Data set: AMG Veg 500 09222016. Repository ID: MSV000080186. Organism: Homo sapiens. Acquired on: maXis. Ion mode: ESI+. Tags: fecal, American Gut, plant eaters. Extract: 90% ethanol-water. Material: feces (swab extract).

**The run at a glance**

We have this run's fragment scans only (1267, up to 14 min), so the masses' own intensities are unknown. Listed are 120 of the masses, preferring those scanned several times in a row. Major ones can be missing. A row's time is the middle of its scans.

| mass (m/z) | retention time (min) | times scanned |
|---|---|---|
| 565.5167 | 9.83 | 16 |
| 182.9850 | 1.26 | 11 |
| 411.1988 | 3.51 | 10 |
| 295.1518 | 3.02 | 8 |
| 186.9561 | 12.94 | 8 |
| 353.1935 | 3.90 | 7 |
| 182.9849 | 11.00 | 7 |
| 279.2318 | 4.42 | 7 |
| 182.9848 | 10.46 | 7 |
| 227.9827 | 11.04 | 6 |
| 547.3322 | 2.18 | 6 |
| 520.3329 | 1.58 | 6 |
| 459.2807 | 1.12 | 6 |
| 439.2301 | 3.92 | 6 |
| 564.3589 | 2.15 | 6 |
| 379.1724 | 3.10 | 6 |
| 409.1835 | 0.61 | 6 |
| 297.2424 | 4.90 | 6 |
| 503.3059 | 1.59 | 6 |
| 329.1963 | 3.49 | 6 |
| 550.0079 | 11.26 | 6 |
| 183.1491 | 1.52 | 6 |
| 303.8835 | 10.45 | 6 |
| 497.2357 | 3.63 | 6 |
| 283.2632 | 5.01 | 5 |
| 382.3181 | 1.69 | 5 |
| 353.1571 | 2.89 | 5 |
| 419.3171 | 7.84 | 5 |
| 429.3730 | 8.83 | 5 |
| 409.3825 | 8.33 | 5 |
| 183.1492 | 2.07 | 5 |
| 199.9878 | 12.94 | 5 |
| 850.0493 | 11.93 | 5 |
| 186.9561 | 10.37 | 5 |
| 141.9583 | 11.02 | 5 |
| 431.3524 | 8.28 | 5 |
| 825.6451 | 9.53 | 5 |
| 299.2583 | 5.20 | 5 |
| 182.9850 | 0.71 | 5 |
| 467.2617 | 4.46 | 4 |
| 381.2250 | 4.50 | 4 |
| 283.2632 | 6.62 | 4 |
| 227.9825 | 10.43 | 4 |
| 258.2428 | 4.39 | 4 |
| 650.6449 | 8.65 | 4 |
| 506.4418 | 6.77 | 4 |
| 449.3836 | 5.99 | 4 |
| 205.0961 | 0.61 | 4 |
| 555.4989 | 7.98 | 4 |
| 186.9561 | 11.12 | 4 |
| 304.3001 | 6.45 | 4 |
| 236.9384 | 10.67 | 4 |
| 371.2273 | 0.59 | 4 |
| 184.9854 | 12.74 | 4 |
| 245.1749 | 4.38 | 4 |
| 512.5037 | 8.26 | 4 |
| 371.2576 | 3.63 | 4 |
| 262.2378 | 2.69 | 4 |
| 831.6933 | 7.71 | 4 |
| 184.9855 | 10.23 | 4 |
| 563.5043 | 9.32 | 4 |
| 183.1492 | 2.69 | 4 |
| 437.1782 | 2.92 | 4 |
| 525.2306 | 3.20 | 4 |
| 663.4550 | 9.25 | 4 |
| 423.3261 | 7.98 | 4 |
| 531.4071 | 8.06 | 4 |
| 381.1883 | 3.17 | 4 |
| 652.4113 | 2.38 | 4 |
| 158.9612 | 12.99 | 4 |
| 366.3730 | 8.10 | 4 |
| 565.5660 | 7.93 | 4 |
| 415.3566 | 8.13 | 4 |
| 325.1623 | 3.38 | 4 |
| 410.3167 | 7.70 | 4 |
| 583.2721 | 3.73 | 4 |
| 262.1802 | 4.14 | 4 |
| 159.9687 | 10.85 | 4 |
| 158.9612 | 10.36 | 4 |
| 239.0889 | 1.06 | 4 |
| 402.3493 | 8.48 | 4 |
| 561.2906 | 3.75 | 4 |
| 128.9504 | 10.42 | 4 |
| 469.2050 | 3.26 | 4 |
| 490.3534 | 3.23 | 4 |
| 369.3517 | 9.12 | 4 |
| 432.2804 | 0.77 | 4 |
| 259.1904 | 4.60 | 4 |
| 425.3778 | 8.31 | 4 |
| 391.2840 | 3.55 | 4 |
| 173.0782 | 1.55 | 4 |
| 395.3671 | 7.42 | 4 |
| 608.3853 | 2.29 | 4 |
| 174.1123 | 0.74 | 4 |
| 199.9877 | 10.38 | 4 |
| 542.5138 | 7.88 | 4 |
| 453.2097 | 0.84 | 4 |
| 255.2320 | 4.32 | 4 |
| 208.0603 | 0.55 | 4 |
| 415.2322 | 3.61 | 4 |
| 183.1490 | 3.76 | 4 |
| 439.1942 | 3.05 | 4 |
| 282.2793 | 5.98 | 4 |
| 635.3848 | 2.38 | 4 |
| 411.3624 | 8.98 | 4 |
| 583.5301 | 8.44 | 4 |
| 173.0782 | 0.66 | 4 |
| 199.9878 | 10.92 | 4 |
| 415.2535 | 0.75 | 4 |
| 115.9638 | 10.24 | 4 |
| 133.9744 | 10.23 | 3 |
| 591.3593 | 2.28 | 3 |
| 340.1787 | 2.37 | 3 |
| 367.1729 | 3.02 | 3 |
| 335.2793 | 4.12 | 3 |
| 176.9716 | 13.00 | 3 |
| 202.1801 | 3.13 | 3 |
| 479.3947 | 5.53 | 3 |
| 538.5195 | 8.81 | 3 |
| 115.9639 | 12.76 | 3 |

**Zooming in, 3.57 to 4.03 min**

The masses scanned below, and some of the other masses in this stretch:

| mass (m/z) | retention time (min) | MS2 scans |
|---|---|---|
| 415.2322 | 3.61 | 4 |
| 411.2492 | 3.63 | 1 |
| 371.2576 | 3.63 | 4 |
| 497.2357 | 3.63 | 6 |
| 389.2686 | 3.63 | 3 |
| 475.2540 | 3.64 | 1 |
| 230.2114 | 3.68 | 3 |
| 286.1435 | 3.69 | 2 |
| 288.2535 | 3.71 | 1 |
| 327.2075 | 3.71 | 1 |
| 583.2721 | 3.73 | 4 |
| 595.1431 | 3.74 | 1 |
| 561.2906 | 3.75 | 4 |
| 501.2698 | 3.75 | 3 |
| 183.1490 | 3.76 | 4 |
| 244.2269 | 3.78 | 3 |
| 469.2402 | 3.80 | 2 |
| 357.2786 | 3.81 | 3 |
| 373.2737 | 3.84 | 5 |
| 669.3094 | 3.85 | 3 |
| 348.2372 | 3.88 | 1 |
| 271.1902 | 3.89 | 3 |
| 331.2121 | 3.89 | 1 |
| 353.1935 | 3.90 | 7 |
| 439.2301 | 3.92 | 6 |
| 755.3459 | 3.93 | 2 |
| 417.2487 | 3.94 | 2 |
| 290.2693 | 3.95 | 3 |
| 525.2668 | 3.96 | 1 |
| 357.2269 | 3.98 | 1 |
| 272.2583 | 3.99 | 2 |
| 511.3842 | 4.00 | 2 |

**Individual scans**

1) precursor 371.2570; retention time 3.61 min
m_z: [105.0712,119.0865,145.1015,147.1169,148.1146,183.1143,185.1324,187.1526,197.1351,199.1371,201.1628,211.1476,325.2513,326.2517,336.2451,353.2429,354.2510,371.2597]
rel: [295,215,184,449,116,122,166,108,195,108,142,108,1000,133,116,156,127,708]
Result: The ion is C24H35O3+. Confidence 1.00. Class: Steroids and steroid derivatives.
Candidates for C24H34O3 [M+H]+, with the chance of each: 0.10 CC(CCC(=O)O)C1CCC2C3C=CC4C=CCCC4(C)C3CC(=O)C12C (in silico) | 0.04 3-Oxo-5beta-chola-8(14),11-dien-24-oic Acid, CC(CCC(=O)O)C1CCC2=C3CCC4CC(=O)CCC4(C)C3C=CC21C | 0.86 something else
Assigned peaks: 371.2597 C24H35O3+ (precursor) | 336.2451 C24H32O+• | 325.2513 C23H33O+ (loss of CH2O2) | 211.1476 C16H19+ | 201.1628 C15H21+ | 185.1324 C14H17+ | 147.1169 C11H15+ | 145.1015 C11H13+

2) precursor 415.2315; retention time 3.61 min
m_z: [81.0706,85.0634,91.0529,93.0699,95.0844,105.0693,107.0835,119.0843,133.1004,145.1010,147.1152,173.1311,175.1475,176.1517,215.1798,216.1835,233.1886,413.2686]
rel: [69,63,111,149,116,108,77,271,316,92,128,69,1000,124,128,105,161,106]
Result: Tentative composition C21H35O8+. A better scan would help confirm this. Confidence 0.72.
Assigned peaks: 233.1886 C16H25O+ | 215.1798 C16H23+ | 175.1475 C13H19+ | 145.1010 C11H13+ | 133.1004 C10H13+ | 105.0693 C8H9+ | 95.0844 C7H11+ | 93.0699 C7H9+ | 81.0706 C6H9+

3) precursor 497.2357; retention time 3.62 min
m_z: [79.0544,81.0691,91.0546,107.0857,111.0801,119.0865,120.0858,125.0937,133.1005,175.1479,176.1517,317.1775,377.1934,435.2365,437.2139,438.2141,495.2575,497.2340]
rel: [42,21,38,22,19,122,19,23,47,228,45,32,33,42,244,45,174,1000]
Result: Tentative composition C23H38NaO10+. Confidence 0.68.
Assigned peaks: 497.2340 C23H38NaO10+ (precursor) | 437.2139 C21H34NaO8+ (loss of C2H4O2) | 435.2365 C22H36NaO7+ (loss of CH2O3) | 377.1934 C19H30NaO6+ | 175.1479 C13H19+ | 133.1005 C10H13+ | 125.0937 C6H14NaO+ | 111.0801 C7H11O+ | 107.0857 C8H11+ | 91.0546 C7H7+ | 81.0691 C6H9+ | 79.0544 C6H7+

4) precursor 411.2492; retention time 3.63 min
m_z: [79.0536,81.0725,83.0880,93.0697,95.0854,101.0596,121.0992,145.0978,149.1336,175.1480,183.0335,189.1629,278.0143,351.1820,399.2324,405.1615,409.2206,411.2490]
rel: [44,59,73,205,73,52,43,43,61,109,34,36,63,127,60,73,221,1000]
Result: Tentative composition C24H36NaO4+. A better scan would help confirm this.

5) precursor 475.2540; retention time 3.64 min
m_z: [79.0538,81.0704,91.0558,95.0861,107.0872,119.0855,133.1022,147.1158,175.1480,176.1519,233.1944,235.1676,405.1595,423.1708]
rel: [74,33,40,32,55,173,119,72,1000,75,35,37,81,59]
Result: Low-mass fragments fit 119.0855 C9H11+, 79.0538 C6H7+.

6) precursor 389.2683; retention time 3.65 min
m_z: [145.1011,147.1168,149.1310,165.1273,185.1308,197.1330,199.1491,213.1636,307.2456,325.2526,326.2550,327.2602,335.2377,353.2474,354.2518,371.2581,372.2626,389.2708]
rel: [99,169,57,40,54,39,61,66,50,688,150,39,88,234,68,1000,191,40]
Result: Tentatively 3,12-Diketocholanic acid, CC(CCC(=O)O)C1CCC2C3CCC4CC(=O)CCC4(C)C3CC(=O)C12C or a related isomer (C24H36O4, [M+H]+). Confidence 0.51. Class: Steroids and steroid derivatives.
Candidates for C24H36O4 [M+H]+, with the chance of each: 0.32 3,12-Diketocholanic acid, CC(CCC(=O)O)C1CCC2C3CCC4CC(=O)CCC4(C)C3CC(=O)C12C | 0.05 7,12-Dioxo-5beta-cholan-24-oic acid, CC(CCC(=O)O)C1CCC2C3C(=O)CC4CCCCC4(C)C3CC(=O)C12C | 0.63 something else
Assigned peaks: 389.2708 C24H37O4+ (precursor) | 371.2581 C24H35O3+ (loss of H2O) | 353.2474 C24H33O2+ (loss of 2 H2O) | 335.2377 C24H31O+ (loss of 3 H2O) | 325.2526 C23H33O+ (loss of CH2O2 + H2O) | 213.1636 C16H21+ | 147.1168 C11H15+ | 145.1011 C11H13+

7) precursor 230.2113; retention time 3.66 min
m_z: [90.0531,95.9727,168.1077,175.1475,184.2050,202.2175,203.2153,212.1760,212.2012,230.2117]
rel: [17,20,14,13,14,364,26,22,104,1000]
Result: The ion is C13H28NO2+. A better scan would help confirm this.

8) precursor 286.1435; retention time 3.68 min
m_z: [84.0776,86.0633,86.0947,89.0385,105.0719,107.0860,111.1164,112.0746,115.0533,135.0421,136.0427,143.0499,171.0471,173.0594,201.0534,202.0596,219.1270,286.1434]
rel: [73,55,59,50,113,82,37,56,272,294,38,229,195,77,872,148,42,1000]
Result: The ion is C17H20NO3+. A better scan would help confirm this.

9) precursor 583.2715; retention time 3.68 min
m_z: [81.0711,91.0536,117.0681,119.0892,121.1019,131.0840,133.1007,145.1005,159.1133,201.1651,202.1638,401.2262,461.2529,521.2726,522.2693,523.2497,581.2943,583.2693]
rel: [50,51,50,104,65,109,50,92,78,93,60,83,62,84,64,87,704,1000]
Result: Tentative composition C27H44NaO12+. A better scan would help confirm this.

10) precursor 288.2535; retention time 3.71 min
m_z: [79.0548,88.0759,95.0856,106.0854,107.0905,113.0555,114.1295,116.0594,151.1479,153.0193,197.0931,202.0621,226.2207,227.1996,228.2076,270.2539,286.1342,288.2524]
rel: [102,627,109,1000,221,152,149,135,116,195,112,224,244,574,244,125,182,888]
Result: Tentatively Lauryl diethanolamide, CCCCCCCCCCCC(=O)N(CCO)CCO or a related isomer (C16H33NO3, [M+H]+). Confidence 0.56.
Assigned peaks: 288.2524 C16H34NO3+ (precursor) | 227.1996 C14H27O2+ (loss of C2H7NO) | 151.1479 C11H19+ | 106.0854 C4H12NO2+ | 95.0856 C7H11+ | 88.0759 C4H10NO+ | 79.0548 C6H7+

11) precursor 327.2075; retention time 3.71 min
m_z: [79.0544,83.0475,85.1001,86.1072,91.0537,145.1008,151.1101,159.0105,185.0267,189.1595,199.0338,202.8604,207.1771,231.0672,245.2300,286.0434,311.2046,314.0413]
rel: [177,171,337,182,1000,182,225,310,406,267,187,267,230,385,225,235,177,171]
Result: Low-mass fragments fit 145.1008 C11H13+, 91.0537 C7H7+, 79.0544 C6H7+. Commonly read as 91.0537 (benzyl or tropylium), though other structures fit.

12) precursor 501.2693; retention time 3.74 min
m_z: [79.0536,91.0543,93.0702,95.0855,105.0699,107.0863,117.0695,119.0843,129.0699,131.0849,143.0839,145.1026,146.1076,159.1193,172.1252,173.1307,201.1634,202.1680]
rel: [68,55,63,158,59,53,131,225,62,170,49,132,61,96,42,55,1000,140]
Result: Tentative composition C25H41O10+. Confidence 0.88.
Assigned peaks: 201.1634 C15H21+ | 131.0849 C10H11+ | 129.0699 C10H9+ | 117.0695 C9H9+ | 107.0863 C8H11+ | 105.0699 C8H9+ | 95.0855 C7H11+ | 93.0702 C7H9+ | 91.0543 C7H7+ | 79.0536 C6H7+

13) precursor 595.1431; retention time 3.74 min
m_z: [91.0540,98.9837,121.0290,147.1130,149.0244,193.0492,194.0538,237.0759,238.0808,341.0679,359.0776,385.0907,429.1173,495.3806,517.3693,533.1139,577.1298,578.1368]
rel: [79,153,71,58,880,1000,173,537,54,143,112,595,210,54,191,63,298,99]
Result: Low-mass fragments fit 147.1130 C6H15N2O2+, 91.0540 C7H7+.

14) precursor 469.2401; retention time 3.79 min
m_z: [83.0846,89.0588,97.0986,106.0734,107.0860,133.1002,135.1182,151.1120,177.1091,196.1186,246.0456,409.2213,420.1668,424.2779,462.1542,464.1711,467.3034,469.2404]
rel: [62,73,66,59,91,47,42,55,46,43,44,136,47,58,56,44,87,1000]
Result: Low-mass fragments fit 151.1120 C10H15O+, 107.0860 C8H11+.

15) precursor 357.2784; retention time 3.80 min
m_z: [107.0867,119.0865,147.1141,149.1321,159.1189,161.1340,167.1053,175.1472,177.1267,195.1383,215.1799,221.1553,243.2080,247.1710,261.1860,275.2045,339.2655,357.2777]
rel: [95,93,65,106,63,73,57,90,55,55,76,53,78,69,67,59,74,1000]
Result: The ion is C24H37O2+.

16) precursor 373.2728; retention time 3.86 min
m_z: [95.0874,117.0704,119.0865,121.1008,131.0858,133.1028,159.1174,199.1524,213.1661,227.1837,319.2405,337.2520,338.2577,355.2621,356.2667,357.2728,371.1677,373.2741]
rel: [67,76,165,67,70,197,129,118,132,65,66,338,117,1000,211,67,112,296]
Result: The ion is C24H37O3+. Confidence 0.99.
Assigned peaks: 373.2741 C24H37O3+ (precursor) | 355.2621 C24H35O2+ (loss of H2O) | 337.2520 C24H33O+ (loss of 2 H2O) | 319.2405 C24H31+ (loss of 3 H2O) | 159.1174 C12H15+ | 131.0858 C10H11+ | 121.1008 C9H13+ | 117.0704 C9H9+

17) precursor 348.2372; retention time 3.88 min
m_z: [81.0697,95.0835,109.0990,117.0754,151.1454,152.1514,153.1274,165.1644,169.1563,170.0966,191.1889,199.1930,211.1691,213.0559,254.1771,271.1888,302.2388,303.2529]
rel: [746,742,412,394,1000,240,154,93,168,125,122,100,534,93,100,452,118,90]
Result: Tentative composition C17H34NO6+. This ion alone may not settle the call. Some main peaks are unassigned, so the spectrum may be mixed.

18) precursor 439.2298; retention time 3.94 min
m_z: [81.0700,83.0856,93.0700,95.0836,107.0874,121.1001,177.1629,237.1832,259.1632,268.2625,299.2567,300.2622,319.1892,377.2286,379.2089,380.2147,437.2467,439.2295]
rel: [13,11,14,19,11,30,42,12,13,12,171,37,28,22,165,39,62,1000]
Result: Likely formula C21H36O8 ([M+Na]+, ion C21H36NaO8+). Confidence 0.99.
Assigned peaks: 439.2295 C21H36NaO8+ (precursor) | 379.2089 C19H32NaO6+ (loss of C2H4O2) | 377.2286 C20H34NaO5+ (loss of CH2O3) | 319.1892 C19H27O4+ | 299.2567 C18H35O3+ | 237.1832 C13H26NaO2+ | 177.1629 C13H21+ | 121.1001 C9H13+ | 93.0700 C7H9+ | 83.0856 C6H11+ | 81.0700 C6H9+

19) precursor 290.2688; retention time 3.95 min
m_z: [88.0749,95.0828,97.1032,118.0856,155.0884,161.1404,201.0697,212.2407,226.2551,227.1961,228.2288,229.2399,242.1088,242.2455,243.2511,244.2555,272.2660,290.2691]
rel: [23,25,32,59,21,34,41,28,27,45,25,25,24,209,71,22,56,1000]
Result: Tentative composition C16H36NO3+. A better scan would help confirm this.

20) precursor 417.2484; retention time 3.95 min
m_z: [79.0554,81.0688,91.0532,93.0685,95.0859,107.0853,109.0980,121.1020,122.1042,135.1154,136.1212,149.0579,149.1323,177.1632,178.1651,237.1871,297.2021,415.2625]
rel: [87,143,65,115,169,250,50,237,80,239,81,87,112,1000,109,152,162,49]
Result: Appears at about the same time as scan 18, and together they fit one molecule, C21H36O8, as [M+Na]+ there and [M+H]+ here. That would make the ion C21H37O8+.
Assigned peaks: 177.1632 C13H21+ | 149.1323 C11H17+ | 107.0853 C8H11+ | 95.0859 C7H11+ | 91.0532 C7H7+

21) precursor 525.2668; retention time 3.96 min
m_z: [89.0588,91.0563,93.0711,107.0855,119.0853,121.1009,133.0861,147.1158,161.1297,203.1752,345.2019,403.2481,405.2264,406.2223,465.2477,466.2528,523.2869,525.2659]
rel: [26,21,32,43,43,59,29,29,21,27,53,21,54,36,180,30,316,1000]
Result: Neutral losses: C6H12O6 to 345.2019. Low-mass fragments fit 133.0861 C6H13O3+, 121.1009 C9H13+, 119.0853 C9H11+, 107.0855 C8H11+.

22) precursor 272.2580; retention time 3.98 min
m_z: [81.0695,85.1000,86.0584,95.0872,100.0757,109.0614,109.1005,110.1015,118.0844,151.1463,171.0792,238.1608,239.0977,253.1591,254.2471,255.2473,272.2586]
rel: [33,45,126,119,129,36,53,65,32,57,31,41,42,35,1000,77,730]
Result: The ion is C16H34NO2+. A better scan would help confirm this. Confidence 0.96.
Assigned peaks: 272.2586 C16H34NO2+ (precursor) | 254.2471 C16H32NO+ (loss of H2O) | 109.1005 C8H13+ | 100.0757 C5H10NO+

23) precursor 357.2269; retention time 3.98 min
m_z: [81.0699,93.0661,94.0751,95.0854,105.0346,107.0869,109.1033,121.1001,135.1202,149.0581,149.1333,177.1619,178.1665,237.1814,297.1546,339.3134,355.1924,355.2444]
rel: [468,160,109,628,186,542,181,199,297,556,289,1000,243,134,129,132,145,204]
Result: Tentative composition C19H33O6+. Some main peaks are unassigned, so the spectrum may be mixed.

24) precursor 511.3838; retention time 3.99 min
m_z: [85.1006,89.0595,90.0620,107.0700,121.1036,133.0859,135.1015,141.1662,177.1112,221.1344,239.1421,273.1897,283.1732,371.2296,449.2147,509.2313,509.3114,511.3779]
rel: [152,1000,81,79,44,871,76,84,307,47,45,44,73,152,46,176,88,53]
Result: Likely formula C26H54O9 ([M+H]+, ion C26H55O9+). Confidence 0.88. Class: Organooxygen compounds.
Candidates for C26H54O9 [M+H]+, with the chance of each: 0.41 CCCCCCCCCCOCCOCCOCCOCCOCCOCCOCCOCCO | 0.03 CCCCCCCOCCOCCOCCOCCOCCOCCOCCOCCOC(C)C | 0.03 CC(C)CCCCCCCOCCOCCOCCOCCOCCOCCOCCOCCO | 0.53 something else
Assigned peaks: 511.3779 C26H55O9+ (precursor) | 239.1421 C17H19O+ | 177.1112 C8H17O4+ | 135.1015 C6H15O3+ | 133.0859 C6H13O3+ | 107.0700 C4H11O3+ | 89.0595 C4H9O2+ | 85.1006 C6H13+

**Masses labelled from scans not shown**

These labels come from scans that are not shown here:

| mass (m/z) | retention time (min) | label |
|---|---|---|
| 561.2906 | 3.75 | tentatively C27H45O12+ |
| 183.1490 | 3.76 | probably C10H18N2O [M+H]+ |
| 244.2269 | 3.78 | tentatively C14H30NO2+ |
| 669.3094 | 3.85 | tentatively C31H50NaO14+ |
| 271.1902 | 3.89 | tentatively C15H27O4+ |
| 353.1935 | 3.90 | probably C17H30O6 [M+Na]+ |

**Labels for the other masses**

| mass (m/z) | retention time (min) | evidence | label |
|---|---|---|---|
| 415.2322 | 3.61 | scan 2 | tentatively C21H35O8+ |
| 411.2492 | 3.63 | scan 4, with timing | probably [M+Na]+ of the molecule that gives 389.2686 (tentatively 3,12-Diketocholanic acid or an isomer) |
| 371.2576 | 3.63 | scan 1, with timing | probably [M+H-H2O]+ of the molecule that gives 389.2686 (tentatively 3,12-Diketocholanic acid or an isomer) |
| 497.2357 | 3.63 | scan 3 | tentatively C23H38NaO10+ |
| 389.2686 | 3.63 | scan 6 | tentatively 3,12-Diketocholanic acid or an isomer, C24H36O4 [M+H]+ |
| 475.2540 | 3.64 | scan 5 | not assigned |
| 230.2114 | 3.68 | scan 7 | probably C13H28NO2+ |
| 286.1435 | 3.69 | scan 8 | probably C17H20NO3+ |
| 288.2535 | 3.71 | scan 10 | tentatively Lauryl diethanolamide or an isomer, C16H33NO3 [M+H]+, usually a lab contaminant |
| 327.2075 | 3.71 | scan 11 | not assigned |
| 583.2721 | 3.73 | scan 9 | tentatively C27H44NaO12+ |
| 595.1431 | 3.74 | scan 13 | not assigned |
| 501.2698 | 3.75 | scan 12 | tentatively C25H41O10+ |
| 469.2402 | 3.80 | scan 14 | not assigned |
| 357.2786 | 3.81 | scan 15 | probably C24H37O2+ |
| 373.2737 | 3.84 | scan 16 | C24H37O3+ |
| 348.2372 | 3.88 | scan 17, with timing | probably [M+NH4]+ of the molecule that gives 353.1935 (C17H30O6) |
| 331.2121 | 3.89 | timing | probably [M+H]+ of the molecule that gives 353.1935 (C17H30O6) |
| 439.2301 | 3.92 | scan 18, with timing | probably [M+Na]+ of the molecule that gives 417.2487 (C21H36O8) |
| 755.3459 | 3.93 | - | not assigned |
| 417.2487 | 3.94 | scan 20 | probably C21H36O8 [M+H]+ |
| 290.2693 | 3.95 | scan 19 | tentatively C16H36NO3+ |
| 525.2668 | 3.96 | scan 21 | not assigned |
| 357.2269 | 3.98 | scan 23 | tentatively C19H33O6+ (the spectrum may be mixed) |
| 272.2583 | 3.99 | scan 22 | probably C16H34NO2+ |
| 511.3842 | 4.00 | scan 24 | probably C26H54O9 [M+H]+ |

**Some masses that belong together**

- At 3.63 min, 3 masses probably come from one molecule, tentatively 3,12-Diketocholanic acid or an isomer (C24H36O4): 389.2686 [M+H]+, 411.2492 [M+Na]+ and 371.2576 [M+H-H2O]+.
- At 3.90 min, 3 masses probably come from one molecule, C17H30O6: 353.1935 [M+Na]+, 331.2121 [M+H]+ and 348.2372 [M+NH4]+.
- At 3.94 min, 2 masses probably come from one molecule, C21H36O8: 417.2487 [M+H]+ and 439.2301 [M+Na]+.